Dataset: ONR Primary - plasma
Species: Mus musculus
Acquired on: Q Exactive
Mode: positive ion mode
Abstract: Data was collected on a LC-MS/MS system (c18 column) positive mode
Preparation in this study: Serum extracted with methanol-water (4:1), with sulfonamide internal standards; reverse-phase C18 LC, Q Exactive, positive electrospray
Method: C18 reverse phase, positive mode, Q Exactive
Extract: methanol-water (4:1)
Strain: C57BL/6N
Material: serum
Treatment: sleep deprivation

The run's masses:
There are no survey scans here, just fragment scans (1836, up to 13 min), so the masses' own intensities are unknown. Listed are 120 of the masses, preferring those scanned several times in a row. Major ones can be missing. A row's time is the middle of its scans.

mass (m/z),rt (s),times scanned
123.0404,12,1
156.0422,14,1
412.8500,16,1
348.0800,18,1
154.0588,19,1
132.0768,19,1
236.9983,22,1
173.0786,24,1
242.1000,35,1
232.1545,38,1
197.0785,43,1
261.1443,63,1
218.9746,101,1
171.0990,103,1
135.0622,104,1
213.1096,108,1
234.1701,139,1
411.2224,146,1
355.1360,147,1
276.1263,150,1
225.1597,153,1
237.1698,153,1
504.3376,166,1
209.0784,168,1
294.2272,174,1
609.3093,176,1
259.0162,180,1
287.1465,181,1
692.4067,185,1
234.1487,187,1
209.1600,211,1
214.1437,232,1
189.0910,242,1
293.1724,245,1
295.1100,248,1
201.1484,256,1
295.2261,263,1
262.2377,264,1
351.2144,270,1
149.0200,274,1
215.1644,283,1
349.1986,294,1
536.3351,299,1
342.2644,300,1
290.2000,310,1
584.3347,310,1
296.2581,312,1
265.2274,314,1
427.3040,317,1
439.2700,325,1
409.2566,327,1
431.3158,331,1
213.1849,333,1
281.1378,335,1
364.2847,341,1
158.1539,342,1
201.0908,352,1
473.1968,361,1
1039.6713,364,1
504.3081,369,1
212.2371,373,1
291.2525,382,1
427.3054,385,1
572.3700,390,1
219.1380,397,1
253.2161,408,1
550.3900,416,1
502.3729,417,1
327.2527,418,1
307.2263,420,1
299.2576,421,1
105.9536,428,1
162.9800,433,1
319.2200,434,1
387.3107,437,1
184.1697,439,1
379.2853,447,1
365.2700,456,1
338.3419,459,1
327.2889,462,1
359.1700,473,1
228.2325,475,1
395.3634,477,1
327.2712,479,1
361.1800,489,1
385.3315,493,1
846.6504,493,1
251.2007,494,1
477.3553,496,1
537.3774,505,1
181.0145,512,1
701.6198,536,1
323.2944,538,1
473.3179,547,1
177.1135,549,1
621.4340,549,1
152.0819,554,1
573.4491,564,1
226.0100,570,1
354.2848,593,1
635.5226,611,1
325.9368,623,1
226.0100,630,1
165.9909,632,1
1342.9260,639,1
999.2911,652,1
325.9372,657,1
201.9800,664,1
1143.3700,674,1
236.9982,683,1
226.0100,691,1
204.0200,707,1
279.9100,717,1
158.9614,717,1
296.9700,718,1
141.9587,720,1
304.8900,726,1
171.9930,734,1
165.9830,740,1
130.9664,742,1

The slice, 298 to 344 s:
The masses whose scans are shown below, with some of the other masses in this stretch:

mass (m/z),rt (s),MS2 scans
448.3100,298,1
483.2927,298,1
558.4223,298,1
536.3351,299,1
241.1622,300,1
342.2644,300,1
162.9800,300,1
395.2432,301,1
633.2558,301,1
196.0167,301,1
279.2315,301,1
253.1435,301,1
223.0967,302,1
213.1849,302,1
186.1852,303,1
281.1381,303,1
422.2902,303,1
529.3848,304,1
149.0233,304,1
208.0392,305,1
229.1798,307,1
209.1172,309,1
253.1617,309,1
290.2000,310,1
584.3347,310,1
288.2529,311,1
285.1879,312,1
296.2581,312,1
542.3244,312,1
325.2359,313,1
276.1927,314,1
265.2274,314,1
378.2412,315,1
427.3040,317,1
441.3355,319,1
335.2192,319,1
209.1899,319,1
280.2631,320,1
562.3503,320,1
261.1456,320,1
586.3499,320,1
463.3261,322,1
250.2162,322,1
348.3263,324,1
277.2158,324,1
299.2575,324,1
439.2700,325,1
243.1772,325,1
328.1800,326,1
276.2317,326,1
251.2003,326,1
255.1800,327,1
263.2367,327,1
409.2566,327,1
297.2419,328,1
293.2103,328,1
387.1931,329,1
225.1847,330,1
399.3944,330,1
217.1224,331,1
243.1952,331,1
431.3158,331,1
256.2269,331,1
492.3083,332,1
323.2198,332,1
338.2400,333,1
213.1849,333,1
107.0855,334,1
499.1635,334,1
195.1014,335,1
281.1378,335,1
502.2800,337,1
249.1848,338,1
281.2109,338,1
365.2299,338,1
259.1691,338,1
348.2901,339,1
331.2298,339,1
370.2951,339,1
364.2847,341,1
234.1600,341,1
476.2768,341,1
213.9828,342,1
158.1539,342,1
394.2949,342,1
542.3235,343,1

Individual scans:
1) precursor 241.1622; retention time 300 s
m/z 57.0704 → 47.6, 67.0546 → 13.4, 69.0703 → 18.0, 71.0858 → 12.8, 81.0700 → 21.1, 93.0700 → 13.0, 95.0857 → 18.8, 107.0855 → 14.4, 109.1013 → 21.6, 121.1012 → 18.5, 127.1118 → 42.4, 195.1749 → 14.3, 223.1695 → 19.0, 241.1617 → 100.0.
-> C14H25OS+; most likely C14H24OS as [M+H]+. No structure assigned. This scan alone may not settle the call. (p = 0.82).
Annotated peaks: 57.0704 C4H9+; 67.0546 C5H7+; 69.0703 C5H9+; 71.0858 C5H11+; 81.0700 C6H9+; 93.0700 C7H9+; 95.0857 C7H11+; 107.0855 C8H11+; 109.1013 C8H13+; 121.1012 C9H13+; 127.1118 C8H15O+; 195.1749 C13H23O+ (loss of CH2S); 241.1617 C14H25OS+ precursor

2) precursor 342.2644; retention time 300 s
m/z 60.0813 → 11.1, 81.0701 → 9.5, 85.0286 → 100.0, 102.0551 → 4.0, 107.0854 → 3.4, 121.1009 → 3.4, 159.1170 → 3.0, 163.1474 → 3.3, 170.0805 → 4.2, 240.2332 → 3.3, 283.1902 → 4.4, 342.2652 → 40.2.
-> [M+H]+ of CAR 12:1, C19H35NO4 (rule-based lipid annotation).
Annotated peaks: 60.0813 C3H10N+; 81.0701 C6H9+; 85.0286 C4H5O2+; 102.0551 C4H8NO2+; 170.0805 C8H12NO3+; 283.1902 C16H27O4+ (loss of C3H9N); 342.2652 C19H36NO4+ precursor

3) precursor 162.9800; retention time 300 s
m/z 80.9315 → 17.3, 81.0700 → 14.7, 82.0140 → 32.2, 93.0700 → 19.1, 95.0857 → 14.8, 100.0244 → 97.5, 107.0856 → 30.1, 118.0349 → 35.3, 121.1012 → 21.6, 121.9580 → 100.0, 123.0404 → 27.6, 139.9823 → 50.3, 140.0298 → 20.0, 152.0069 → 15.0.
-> Unassigned.

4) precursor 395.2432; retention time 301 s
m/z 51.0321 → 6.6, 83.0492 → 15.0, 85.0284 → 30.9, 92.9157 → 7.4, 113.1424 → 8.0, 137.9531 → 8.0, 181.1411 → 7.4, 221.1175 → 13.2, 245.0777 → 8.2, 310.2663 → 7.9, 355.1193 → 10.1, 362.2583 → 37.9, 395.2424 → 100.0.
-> Tentative composition C22H35O6+. This ion alone may not settle the call.

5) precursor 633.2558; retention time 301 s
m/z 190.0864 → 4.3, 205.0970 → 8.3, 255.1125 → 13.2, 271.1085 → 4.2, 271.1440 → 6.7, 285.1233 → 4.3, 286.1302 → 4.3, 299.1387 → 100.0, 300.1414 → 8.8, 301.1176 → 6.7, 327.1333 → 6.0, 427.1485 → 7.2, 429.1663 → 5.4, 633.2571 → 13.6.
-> Tentative composition C33H37N4O9+. (p = 0.66).
Annotated peaks: 190.0864 C11H12NO2+; 205.0970 C11H13N2O2+; 255.1125 C15H15N2O2+; 271.1085 C15H15N2O3+; 271.1440 C16H19N2O2+; 285.1233 C16H17N2O3+; 299.1387 C17H19N2O3+; 301.1176 C16H17N2O4+; 327.1333 C18H19N2O4+; 427.1485 C22H23N2O7+; 429.1663 C22H25N2O7+; 633.2571 C33H37N4O9+ precursor

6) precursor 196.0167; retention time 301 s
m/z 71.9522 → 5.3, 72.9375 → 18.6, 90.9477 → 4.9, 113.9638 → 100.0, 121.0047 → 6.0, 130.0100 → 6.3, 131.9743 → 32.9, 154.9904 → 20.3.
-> Likely inorganic or metal-containing ion. (p = 0.80)

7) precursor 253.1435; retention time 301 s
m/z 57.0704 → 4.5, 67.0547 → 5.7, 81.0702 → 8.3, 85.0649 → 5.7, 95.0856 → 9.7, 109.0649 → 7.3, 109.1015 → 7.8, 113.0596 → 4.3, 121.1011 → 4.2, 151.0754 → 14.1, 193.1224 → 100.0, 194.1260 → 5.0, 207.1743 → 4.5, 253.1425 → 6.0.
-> The ion is C14H21O4+. (p = 0.99).
Annotated peaks: 57.0704 C4H9+; 67.0547 C5H7+; 81.0702 C6H9+; 85.0649 C5H9O+; 95.0856 C7H11+; 109.0649 C7H9O+; 109.1015 C8H13+; 113.0596 C6H9O2+; 121.1011 C9H13+; 151.0754 C9H11O2+; 193.1224 C12H17O2+ (loss of C2H4O2); 253.1425 C14H21O4+ precursor

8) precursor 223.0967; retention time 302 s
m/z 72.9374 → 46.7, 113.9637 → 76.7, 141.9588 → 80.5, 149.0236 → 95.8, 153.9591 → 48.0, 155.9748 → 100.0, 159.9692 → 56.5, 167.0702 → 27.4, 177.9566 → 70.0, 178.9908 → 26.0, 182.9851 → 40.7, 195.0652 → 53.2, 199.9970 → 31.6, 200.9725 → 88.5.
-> C12H15O4+; most likely C12H14O4 as [M+H]+. No structure assigned. Much of the strong signal is not assigned to this ion.

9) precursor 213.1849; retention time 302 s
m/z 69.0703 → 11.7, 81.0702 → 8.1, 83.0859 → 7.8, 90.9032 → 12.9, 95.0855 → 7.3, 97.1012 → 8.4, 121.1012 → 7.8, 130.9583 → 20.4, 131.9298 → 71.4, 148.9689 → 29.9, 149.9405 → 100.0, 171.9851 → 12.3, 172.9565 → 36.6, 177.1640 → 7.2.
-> Tentative composition C13H25O2+. The call may need more than this one scan. Much of the strong signal is not assigned to this ion.

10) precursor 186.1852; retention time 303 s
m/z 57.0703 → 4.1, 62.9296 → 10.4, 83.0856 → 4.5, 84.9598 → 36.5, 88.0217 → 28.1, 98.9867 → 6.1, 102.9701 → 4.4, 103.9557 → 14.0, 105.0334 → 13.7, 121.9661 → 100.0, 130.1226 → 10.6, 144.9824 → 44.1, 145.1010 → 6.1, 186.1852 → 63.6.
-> Tentative composition C11H24NO+. Much of the strong signal is not assigned to this ion.

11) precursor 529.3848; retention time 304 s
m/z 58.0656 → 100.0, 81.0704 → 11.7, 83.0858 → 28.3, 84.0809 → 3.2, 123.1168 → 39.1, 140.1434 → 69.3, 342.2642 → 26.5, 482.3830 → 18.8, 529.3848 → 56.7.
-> C28H53N2O7+; most likely C28H52N2O7 as [M+H]+. No structure assigned. (p = 0.86).
Annotated peaks: 58.0656 C3H8N+; 81.0704 C6H9+; 83.0858 C6H11+; 123.1168 C9H15+; 140.1434 C9H18N+; 342.2642 C19H36NO4+; 529.3848 C28H53N2O7+ precursor

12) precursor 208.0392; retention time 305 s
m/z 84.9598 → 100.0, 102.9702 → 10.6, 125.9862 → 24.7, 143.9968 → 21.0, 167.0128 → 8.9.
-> Reads as calcium adduct ion (CaC7H10N3O2+). (p = 0.80)

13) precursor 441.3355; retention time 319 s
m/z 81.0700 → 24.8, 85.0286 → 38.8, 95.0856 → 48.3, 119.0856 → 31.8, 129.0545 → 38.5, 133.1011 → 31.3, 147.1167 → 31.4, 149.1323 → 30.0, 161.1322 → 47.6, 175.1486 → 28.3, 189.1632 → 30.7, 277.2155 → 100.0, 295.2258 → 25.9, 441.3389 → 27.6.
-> The ion is C29H45O3+. (p = 1.00).
Annotated peaks: 81.0700 C6H9+; 85.0286 C4H5O2+; 95.0856 C7H11+; 119.0856 C9H11+; 129.0545 C6H9O3+; 133.1011 C10H13+; 147.1167 C11H15+; 149.1323 C11H17+; 161.1322 C12H17+; 175.1486 C13H19+; 189.1632 C14H21+; 277.2155 C18H29O2+; 295.2258 C18H31O3+; 441.3389 C29H45O3+ precursor

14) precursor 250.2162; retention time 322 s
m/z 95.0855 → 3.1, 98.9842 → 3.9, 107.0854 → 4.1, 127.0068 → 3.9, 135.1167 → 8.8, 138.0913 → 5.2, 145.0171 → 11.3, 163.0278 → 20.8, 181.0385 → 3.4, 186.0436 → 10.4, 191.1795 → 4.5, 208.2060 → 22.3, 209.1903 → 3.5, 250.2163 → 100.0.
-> The ion is C16H28NO+. This ion alone may not settle the call. (p = 0.94).
Annotated peaks: 95.0855 C7H11+; 107.0854 C8H11+; 135.1167 C10H15+; 138.0913 C8H12NO+; 191.1795 C14H23+ (loss of C2H5NO); 208.2060 C14H26N+ (loss of C2H2O); 209.1903 C14H25O+ (loss of C2H3N); 250.2163 C16H28NO+ precursor

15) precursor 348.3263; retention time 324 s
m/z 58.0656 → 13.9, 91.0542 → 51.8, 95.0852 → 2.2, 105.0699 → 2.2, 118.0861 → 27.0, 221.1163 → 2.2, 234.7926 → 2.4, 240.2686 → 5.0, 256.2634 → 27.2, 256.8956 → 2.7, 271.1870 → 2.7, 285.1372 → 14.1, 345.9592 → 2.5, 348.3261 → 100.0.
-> C23H42NO+; most likely C23H42NO as [M]+. No structure assigned. (p = 0.80).
Structure candidates for C23H42NO [M]+, most likely first: C[N+](C)(CCCCCCCCCCCCCCO)Cc1ccccc1 (in silico) (13%); CCCCCCCCCCCCC(O)C[N+](C)(C)Cc1ccccc1 (in silico) (5%); not listed (82%)
Annotated peaks: 58.0656 C3H8N+; 91.0542 C7H7+; 95.0852 C7H11+; 105.0699 C8H9+; 240.2686 C16H34N+; 256.2634 C16H34NO+ (loss of C7H8); 348.3261 C23H42NO+ precursor

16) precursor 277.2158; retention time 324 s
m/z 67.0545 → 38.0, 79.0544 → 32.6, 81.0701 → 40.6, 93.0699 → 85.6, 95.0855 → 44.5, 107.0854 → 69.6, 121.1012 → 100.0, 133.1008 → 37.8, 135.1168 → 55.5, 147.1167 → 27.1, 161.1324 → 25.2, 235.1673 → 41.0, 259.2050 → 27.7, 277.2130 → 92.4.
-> C18H30O3, seen as [M+H-H2O]+: FA 18:3;O. The places of the oxygens and of any double bond are not determined.
Annotated peaks: 67.0545 C5H7+; 79.0544 C6H7+; 81.0701 C6H9+; 93.0699 C7H9+; 95.0855 C7H11+; 107.0854 C8H11+; 121.1012 C9H13+; 133.1008 C10H13+; 135.1168 C10H15+; 147.1167 C11H15+; 161.1324 C12H17+; 259.2050 C18H27O+ (loss of H2O); 277.2130 C18H29O2+ precursor

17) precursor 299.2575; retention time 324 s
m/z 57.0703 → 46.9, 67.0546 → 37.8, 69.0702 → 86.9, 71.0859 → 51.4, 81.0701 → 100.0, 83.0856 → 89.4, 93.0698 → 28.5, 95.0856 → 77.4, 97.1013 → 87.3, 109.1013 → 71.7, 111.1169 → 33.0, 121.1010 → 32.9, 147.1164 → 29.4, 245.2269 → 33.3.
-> The ion is C18H35O3+. (p = 1.00).
Annotated peaks: 57.0703 C4H9+; 67.0546 C5H7+; 69.0702 C5H9+; 71.0859 C5H11+; 81.0701 C6H9+; 83.0856 C6H11+; 93.0698 C7H9+; 95.0856 C7H11+; 97.1013 C7H13+; 109.1013 C8H13+; 111.1169 C8H15+; 121.1010 C9H13+; 147.1164 C11H15+; 245.2269 C18H29+ (loss of 3 H2O)

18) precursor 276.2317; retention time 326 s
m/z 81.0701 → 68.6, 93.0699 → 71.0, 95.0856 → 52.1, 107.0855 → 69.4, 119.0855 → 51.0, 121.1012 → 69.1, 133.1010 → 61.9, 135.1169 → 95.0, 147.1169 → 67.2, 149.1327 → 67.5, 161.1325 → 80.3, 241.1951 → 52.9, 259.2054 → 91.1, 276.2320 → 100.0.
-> The ion is C18H30NO+. (p = 0.97).
Annotated peaks: 81.0701 C6H9+; 93.0699 C7H9+; 95.0856 C7H11+; 107.0855 C8H11+; 119.0855 C9H11+; 121.1012 C9H13+; 133.1010 C10H13+; 135.1169 C10H15+; 147.1169 C11H15+; 149.1327 C11H17+; 161.1325 C12H17+; 241.1951 C18H25+ (loss of H2O + NH3); 259.2054 C18H27O+ (loss of NH3); 276.2320 C18H30NO+ precursor

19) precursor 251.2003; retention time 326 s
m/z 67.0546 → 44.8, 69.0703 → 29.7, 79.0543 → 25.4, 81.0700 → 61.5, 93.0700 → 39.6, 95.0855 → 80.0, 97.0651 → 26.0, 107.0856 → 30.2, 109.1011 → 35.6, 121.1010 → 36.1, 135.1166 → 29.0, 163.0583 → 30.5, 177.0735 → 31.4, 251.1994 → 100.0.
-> The ion is C16H27O2+. (p = 1.00). Class: Fatty Acyls.
Annotated peaks: 67.0546 C5H7+; 69.0703 C5H9+; 79.0543 C6H7+; 81.0700 C6H9+; 93.0700 C7H9+; 95.0855 C7H11+; 97.0651 C6H9O+; 107.0856 C8H11+; 109.1011 C8H13+; 121.1010 C9H13+; 135.1166 C10H15+; 251.1994 C16H27O2+ precursor

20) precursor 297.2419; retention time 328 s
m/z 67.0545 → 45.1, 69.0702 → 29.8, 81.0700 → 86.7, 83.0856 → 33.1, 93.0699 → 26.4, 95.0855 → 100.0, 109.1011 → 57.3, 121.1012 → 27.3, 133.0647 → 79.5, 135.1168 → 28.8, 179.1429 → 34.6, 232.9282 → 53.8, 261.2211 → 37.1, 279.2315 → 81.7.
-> The ion is C18H33O3+. (p = 1.00).
Annotated peaks: 67.0545 C5H7+; 69.0702 C5H9+; 81.0700 C6H9+; 83.0856 C6H11+; 93.0699 C7H9+; 95.0855 C7H11+; 109.1011 C8H13+; 121.1012 C9H13+; 133.0647 C9H9O+; 135.1168 C10H15+; 179.1429 C12H19O+; 261.2211 C18H29O+ (loss of 2 H2O); 279.2315 C18H31O2+ (loss of H2O)

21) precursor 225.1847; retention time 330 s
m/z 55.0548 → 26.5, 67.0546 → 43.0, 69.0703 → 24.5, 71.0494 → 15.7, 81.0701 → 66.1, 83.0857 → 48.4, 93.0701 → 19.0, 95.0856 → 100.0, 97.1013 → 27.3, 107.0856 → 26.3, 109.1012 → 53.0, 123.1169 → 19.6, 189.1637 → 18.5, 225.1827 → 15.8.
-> The ion is C14H25O2+. (p = 1.00).
Annotated peaks: 55.0548 C4H7+; 67.0546 C5H7+; 69.0703 C5H9+; 71.0494 C4H7O+; 81.0701 C6H9+; 83.0857 C6H11+; 93.0701 C7H9+; 95.0856 C7H11+; 97.1013 C7H13+; 107.0856 C8H11+; 109.1012 C8H13+; 123.1169 C9H15+; 189.1637 C14H21+ (loss of 2 H2O); 225.1827 C14H25O2+ precursor

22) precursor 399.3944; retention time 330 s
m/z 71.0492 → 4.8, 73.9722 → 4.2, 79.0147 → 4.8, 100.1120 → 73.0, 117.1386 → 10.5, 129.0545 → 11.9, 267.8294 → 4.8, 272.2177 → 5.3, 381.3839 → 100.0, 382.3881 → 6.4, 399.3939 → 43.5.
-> C24H51N2O2+; most likely C24H50N2O2 as [M+H]+. No structure assigned. (p = 0.98).
Annotated peaks: 71.0492 C4H7O+; 100.1120 C6H14N+; 117.1386 C6H17N2+; 381.3839 C24H49N2O+ (loss of H2O); 399.3939 C24H51N2O2+ precursor

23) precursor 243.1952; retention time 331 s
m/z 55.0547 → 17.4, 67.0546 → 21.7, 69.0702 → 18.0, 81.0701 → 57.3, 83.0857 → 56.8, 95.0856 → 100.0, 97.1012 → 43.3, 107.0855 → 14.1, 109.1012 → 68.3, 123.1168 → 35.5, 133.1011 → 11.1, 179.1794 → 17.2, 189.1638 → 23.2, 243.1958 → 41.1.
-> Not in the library, but it fragments like FA 18:2;O offset by -54.0470 = -C4H6. So [M+H]+ of C14H26O3. The link is tentative.
Annotated peaks: 55.0547 C4H7+; 67.0546 C5H7+; 69.0702 C5H9+; 81.0701 C6H9+; 83.0857 C6H11+; 95.0856 C7H11+; 97.1012 C7H13+; 107.0855 C8H11+; 109.1012 C8H13+; 123.1168 C9H15+; 133.1011 C10H13+; 189.1638 C14H21+ (loss of 3 H2O); 243.1958 C14H27O3+ precursor

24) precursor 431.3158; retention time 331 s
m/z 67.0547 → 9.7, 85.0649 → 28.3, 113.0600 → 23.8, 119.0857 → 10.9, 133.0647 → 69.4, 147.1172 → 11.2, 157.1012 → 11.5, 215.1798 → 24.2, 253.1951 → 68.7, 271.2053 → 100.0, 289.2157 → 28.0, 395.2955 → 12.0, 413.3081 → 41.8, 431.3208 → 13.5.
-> The ion is C27H43O4+. (p = 1.00).
Annotated peaks: 67.0547 C5H7+; 85.0649 C5H9O+; 113.0600 C6H9O2+; 119.0857 C9H11+; 133.0647 C9H9O+; 147.1172 C11H15+; 157.1012 C12H13+; 215.1798 C16H23+; 253.1951 C19H25+; 271.2053 C19H27O+; 289.2157 C19H29O2+; 395.2955 C27H39O2+ (loss of 2 H2O); 431.3208 C27H43O4+ precursor

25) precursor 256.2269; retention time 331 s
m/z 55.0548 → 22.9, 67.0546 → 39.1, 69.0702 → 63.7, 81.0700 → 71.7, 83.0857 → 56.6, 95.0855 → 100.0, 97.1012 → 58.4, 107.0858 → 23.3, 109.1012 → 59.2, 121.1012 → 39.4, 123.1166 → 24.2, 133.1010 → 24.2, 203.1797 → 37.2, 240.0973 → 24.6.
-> The ion is C15H30NO2+. (p = 1.00).
Annotated peaks: 55.0548 C4H7+; 67.0546 C5H7+; 69.0702 C5H9+; 81.0700 C6H9+; 83.0857 C6H11+; 95.0855 C7H11+; 97.1012 C7H13+; 107.0858 C8H11+; 109.1012 C8H13+; 121.1012 C9H13+; 123.1166 C9H15+; 133.1010 C10H13+; 203.1797 C15H23+ (loss of 2 H2O + NH3)

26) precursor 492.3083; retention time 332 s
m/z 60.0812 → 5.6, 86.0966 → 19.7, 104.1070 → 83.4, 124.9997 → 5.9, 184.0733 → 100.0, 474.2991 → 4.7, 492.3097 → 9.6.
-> Fragments are those of a lysophosphatidylcholine. Mass fits LPC 16:2, C24H46NO7P, as [M+H]+.
Annotated peaks: 60.0812 C3H10N+; 86.0966 C5H12N+; 104.1070 C5H14NO+; 124.9997 C2H6O4P+; 184.0733 C5H15NO4P+; 474.2991 C24H45NO6P+ (loss of H2O); 492.3097 C24H47NO7P+ precursor

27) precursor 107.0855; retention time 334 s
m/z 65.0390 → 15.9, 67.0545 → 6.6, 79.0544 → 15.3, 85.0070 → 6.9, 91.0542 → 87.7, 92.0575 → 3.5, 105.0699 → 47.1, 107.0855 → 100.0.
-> The ion is C8H11+. (p = 1.00).
Annotated peaks: 65.0390 C5H5+ (loss of C3H6); 67.0545 C5H7+ (loss of C3H4); 79.0544 C6H7+ (loss of C2H4); 91.0542 C7H7+ (loss of CH4); 107.0855 C8H11+ precursor

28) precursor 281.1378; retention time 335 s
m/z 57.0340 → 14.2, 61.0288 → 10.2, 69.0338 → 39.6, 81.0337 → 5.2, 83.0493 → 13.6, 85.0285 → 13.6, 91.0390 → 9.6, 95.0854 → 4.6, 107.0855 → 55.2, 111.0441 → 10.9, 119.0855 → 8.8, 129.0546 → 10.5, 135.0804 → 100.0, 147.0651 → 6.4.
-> The ion is C15H21O5+. (p = 1.00).
Structure candidates for C15H22O6 [M+H-H2O]+, most likely first: Cc1ccc(C2OC(CO)C(O)C(C(O)CO)O2)cc1C (27%); Cc1ccc(C2OCC(O)C(C(O)C(O)CO)O2)cc1C (9%); Cc1ccc(C2OCC(O)C(C(O)C(O)CO)O2)c(C)c1 (7%); not listed (57%)
Annotated peaks: 57.0340 C3H5O+; 61.0288 C2H5O2+; 69.0338 C4H5O+; 81.0337 C5H5O+; 83.0493 C5H7O+; 85.0285 C4H5O2+; 91.0390 C3H7O3+; 95.0854 C7H11+; 107.0855 C8H11+; 111.0441 C6H7O2+; 119.0855 C9H11+; 129.0546 C6H9O3+; 135.0804 C9H11O+; 147.0651 C6H11O4+

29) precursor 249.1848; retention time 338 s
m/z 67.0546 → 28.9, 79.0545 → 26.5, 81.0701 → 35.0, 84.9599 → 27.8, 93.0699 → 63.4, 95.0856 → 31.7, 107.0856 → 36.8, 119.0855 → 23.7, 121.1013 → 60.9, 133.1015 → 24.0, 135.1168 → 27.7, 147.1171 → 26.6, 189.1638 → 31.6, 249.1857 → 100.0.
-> The ion is C16H25O2+. (p = 1.00).
Annotated peaks: 67.0546 C5H7+; 79.0545 C6H7+; 81.0701 C6H9+; 93.0699 C7H9+; 95.0856 C7H11+; 107.0856 C8H11+; 119.0855 C9H11+; 121.1013 C9H13+; 133.1015 C10H13+; 135.1168 C10H15+; 147.1171 C11H15+; 189.1638 C14H21+ (loss of C2H4O2); 249.1857 C16H25O2+ precursor

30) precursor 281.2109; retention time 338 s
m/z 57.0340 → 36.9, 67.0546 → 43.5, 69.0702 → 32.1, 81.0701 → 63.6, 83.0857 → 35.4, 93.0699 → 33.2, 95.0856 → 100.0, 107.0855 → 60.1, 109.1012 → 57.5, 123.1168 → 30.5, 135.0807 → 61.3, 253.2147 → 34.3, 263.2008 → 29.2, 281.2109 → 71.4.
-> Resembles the [M+H-H2O]+ spectrum of FA 18:1;O2 (m/z 297.2424); the precursor differs by -CH4. That gives C17H29O3+. The scaffold is a hypothesis.
Annotated peaks: 57.0340 C3H5O+; 67.0546 C5H7+; 69.0702 C5H9+; 81.0701 C6H9+; 83.0857 C6H11+; 93.0699 C7H9+; 95.0856 C7H11+; 107.0855 C8H11+; 109.1012 C8H13+; 123.1168 C9H15+; 135.0807 C9H11O+; 263.2008 C17H27O2+ (loss of H2O); 281.2109 C17H29O3+ precursor

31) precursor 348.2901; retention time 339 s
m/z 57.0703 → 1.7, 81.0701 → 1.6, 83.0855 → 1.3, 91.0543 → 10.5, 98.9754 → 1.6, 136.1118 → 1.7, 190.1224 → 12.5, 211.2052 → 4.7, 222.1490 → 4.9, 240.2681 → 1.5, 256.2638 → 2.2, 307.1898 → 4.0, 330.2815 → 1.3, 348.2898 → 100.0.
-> Tentative composition C22H38NO2+. (p = 0.66).
Annotated peaks: 57.0703 C4H9+; 81.0701 C6H9+; 83.0855 C6H11+; 91.0543 C7H7+; 136.1118 C9H14N+; 190.1224 C12H16NO+; 211.2052 C14H27O+; 222.1490 C13H20NO2+; 240.2681 C16H34N+; 256.2638 C16H34NO+ (loss of C6H4O); 348.2898 C22H38NO2+ precursor

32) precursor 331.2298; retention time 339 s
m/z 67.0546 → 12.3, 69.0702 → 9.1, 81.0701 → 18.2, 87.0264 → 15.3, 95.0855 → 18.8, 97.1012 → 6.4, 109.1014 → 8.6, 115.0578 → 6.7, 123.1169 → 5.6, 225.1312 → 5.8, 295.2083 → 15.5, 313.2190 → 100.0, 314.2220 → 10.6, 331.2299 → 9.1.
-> Tentative composition C18H35O3S+. (p = 0.81).
Annotated peaks: 67.0546 C5H7+; 69.0702 C5H9+; 81.0701 C6H9+; 87.0264 C4H7S+; 95.0855 C7H11+; 97.1012 C7H13+; 109.1014 C8H13+; 115.0578 C6H11S+; 123.1169 C9H15+; 295.2083 C18H31OS+ (loss of 2 H2O); 313.2190 C18H33O2S+ (loss of H2O); 331.2299 C18H35O3S+ precursor

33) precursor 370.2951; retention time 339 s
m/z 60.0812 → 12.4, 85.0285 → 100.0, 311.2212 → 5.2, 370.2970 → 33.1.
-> [M+H]+ of CAR 14:1, C21H39NO4 (rule-based lipid annotation).
Annotated peaks: 60.0812 C3H10N+; 85.0285 C4H5O2+; 311.2212 C18H31O4+ (loss of C3H9N); 370.2970 C21H40NO4+ precursor

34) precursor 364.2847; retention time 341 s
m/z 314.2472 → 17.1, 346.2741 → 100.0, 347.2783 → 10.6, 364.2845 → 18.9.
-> C22H38NO3+; most likely C22H37NO3 as [M+H]+. No structure assigned. (p = 0.99).
Annotated peaks: 314.2472 C21H32NO+; 346.2741 C22H36NO2+ (loss of H2O); 364.2845 C22H38NO3+ precursor

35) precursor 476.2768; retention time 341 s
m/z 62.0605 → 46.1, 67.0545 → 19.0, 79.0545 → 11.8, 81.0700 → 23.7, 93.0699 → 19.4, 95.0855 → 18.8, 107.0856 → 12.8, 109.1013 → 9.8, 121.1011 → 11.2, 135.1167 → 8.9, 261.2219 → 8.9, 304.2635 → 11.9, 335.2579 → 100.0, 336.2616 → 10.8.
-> LPE 18:3, C23H42NO7P, [M+H]+; lysophosphatidylethanolamine by its class-specific fragments.
Annotated peaks: 62.0605 C2H8NO+; 67.0545 C5H7+; 79.0545 C6H7+; 81.0700 C6H9+; 93.0699 C7H9+; 95.0855 C7H11+; 107.0856 C8H11+; 109.1013 C8H13+; 121.1011 C9H13+; 135.1167 C10H15+; 261.2219 C18H29O+; 304.2635 C20H34NO+; 335.2579 C21H35O3+

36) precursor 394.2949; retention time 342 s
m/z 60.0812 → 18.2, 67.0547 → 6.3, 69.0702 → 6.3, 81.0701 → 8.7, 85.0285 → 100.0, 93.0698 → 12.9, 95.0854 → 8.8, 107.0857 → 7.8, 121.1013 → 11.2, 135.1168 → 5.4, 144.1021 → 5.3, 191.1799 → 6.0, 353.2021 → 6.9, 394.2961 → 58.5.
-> The ion is C23H40NO4+. (p = 1.00). Class: Fatty Acyls.
Annotated peaks: 60.0812 C3H10N+; 67.0547 C5H7+; 69.0702 C5H9+; 81.0701 C6H9+; 85.0285 C4H5O2+; 93.0698 C7H9+; 95.0854 C7H11+; 107.0857 C8H11+; 121.1013 C9H13+; 135.1168 C10H15+; 144.1021 C7H14NO2+; 191.1799 C14H23+; 394.2961 C23H40NO4+ precursor

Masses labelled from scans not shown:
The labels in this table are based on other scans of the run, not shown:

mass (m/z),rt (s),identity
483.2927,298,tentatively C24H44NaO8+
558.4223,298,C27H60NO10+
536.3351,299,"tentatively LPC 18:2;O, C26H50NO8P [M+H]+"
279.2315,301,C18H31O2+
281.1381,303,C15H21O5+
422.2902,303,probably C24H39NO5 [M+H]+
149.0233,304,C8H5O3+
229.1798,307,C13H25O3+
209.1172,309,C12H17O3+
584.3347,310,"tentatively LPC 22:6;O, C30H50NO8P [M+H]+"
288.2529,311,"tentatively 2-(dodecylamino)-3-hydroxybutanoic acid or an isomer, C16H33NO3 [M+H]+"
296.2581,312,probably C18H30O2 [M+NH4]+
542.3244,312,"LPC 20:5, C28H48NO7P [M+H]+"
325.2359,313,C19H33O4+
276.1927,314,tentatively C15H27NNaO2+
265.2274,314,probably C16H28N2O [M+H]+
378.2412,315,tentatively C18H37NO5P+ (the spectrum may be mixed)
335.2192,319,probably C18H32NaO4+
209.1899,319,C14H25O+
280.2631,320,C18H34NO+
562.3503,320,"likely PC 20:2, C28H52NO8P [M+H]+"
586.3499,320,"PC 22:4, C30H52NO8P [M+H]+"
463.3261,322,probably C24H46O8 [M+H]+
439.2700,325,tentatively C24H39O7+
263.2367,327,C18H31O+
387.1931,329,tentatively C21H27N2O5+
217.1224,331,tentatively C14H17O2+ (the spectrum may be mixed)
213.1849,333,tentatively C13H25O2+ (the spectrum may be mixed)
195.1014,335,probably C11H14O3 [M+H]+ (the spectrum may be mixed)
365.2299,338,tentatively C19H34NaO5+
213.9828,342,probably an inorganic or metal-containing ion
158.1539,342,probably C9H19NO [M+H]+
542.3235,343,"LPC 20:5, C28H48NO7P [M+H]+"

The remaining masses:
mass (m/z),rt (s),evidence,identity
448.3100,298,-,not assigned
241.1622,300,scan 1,probably C14H24OS [M+H]+
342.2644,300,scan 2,"CAR 12:1, C19H35NO4 [M+H]+"
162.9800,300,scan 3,not assigned
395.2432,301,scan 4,tentatively C22H35O6+
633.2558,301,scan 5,tentatively C33H37N4O9+
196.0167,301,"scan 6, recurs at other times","probably an inorganic or metal-containing ion (perhaps background, or a peak's tail)"
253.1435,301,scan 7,C14H21O4+
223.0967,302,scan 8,probably C12H14O4 [M+H]+ (the spectrum may be mixed)
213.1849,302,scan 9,tentatively C13H25O2+ (the spectrum may be mixed)
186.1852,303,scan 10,tentatively C11H24NO+ (the spectrum may be mixed)
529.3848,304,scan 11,probably C28H52N2O7 [M+H]+
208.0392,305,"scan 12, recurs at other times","probably a calcium adduct ion (perhaps background, or a peak's tail)"
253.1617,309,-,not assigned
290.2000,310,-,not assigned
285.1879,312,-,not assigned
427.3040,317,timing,probably [M+H-2H2O]+ of the molecule that gives 463.3261 (C24H46O8)
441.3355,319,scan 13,C29H45O3+
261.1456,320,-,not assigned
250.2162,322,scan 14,probably C16H28NO+
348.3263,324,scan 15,probably C23H42NO [M]+
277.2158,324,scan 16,"putatively FA 18:3;O, C18H30O3 [M+H-H2O]+"
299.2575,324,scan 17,C18H35O3+
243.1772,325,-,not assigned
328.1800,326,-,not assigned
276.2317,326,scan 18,C18H30NO+
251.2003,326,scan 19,C16H27O2+
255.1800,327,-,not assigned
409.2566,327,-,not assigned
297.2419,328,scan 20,C18H33O3+
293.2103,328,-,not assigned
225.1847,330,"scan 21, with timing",probably [M+H-H2O]+ of the molecule that gives 243.1952 (C14H26O3)
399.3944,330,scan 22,probably C24H50N2O2 [M+H]+
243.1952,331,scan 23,probably C14H26O3 [M+H]+
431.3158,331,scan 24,C27H43O4+
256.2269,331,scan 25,C15H30NO2+
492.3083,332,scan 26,"LPC 16:2, C24H46NO7P [M+H]+"
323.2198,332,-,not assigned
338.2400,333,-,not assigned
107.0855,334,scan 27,C8H11+
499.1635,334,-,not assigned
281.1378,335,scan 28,C15H21O5+
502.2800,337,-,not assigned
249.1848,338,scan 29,C16H25O2+
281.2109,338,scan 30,C17H29O3+
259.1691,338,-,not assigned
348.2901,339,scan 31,tentatively C22H38NO2+
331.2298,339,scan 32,tentatively C18H35O3S+
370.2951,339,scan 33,"CAR 14:1, C21H39NO4 [M+H]+"
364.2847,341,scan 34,probably C22H37NO3 [M+H]+
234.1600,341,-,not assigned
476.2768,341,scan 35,"LPE 18:3, C23H42NO7P [M+H]+"
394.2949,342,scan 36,C23H40NO4+

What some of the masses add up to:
- At 322 s, 2 masses probably come from one molecule, C24H46O8: 463.3261 [M+H]+ and 427.3040 [M+H-2H2O]+.
- At 331 s, 2 masses probably come from one molecule, C14H26O3: 243.1952 [M+H]+ and 225.1847 [M+H-H2O]+.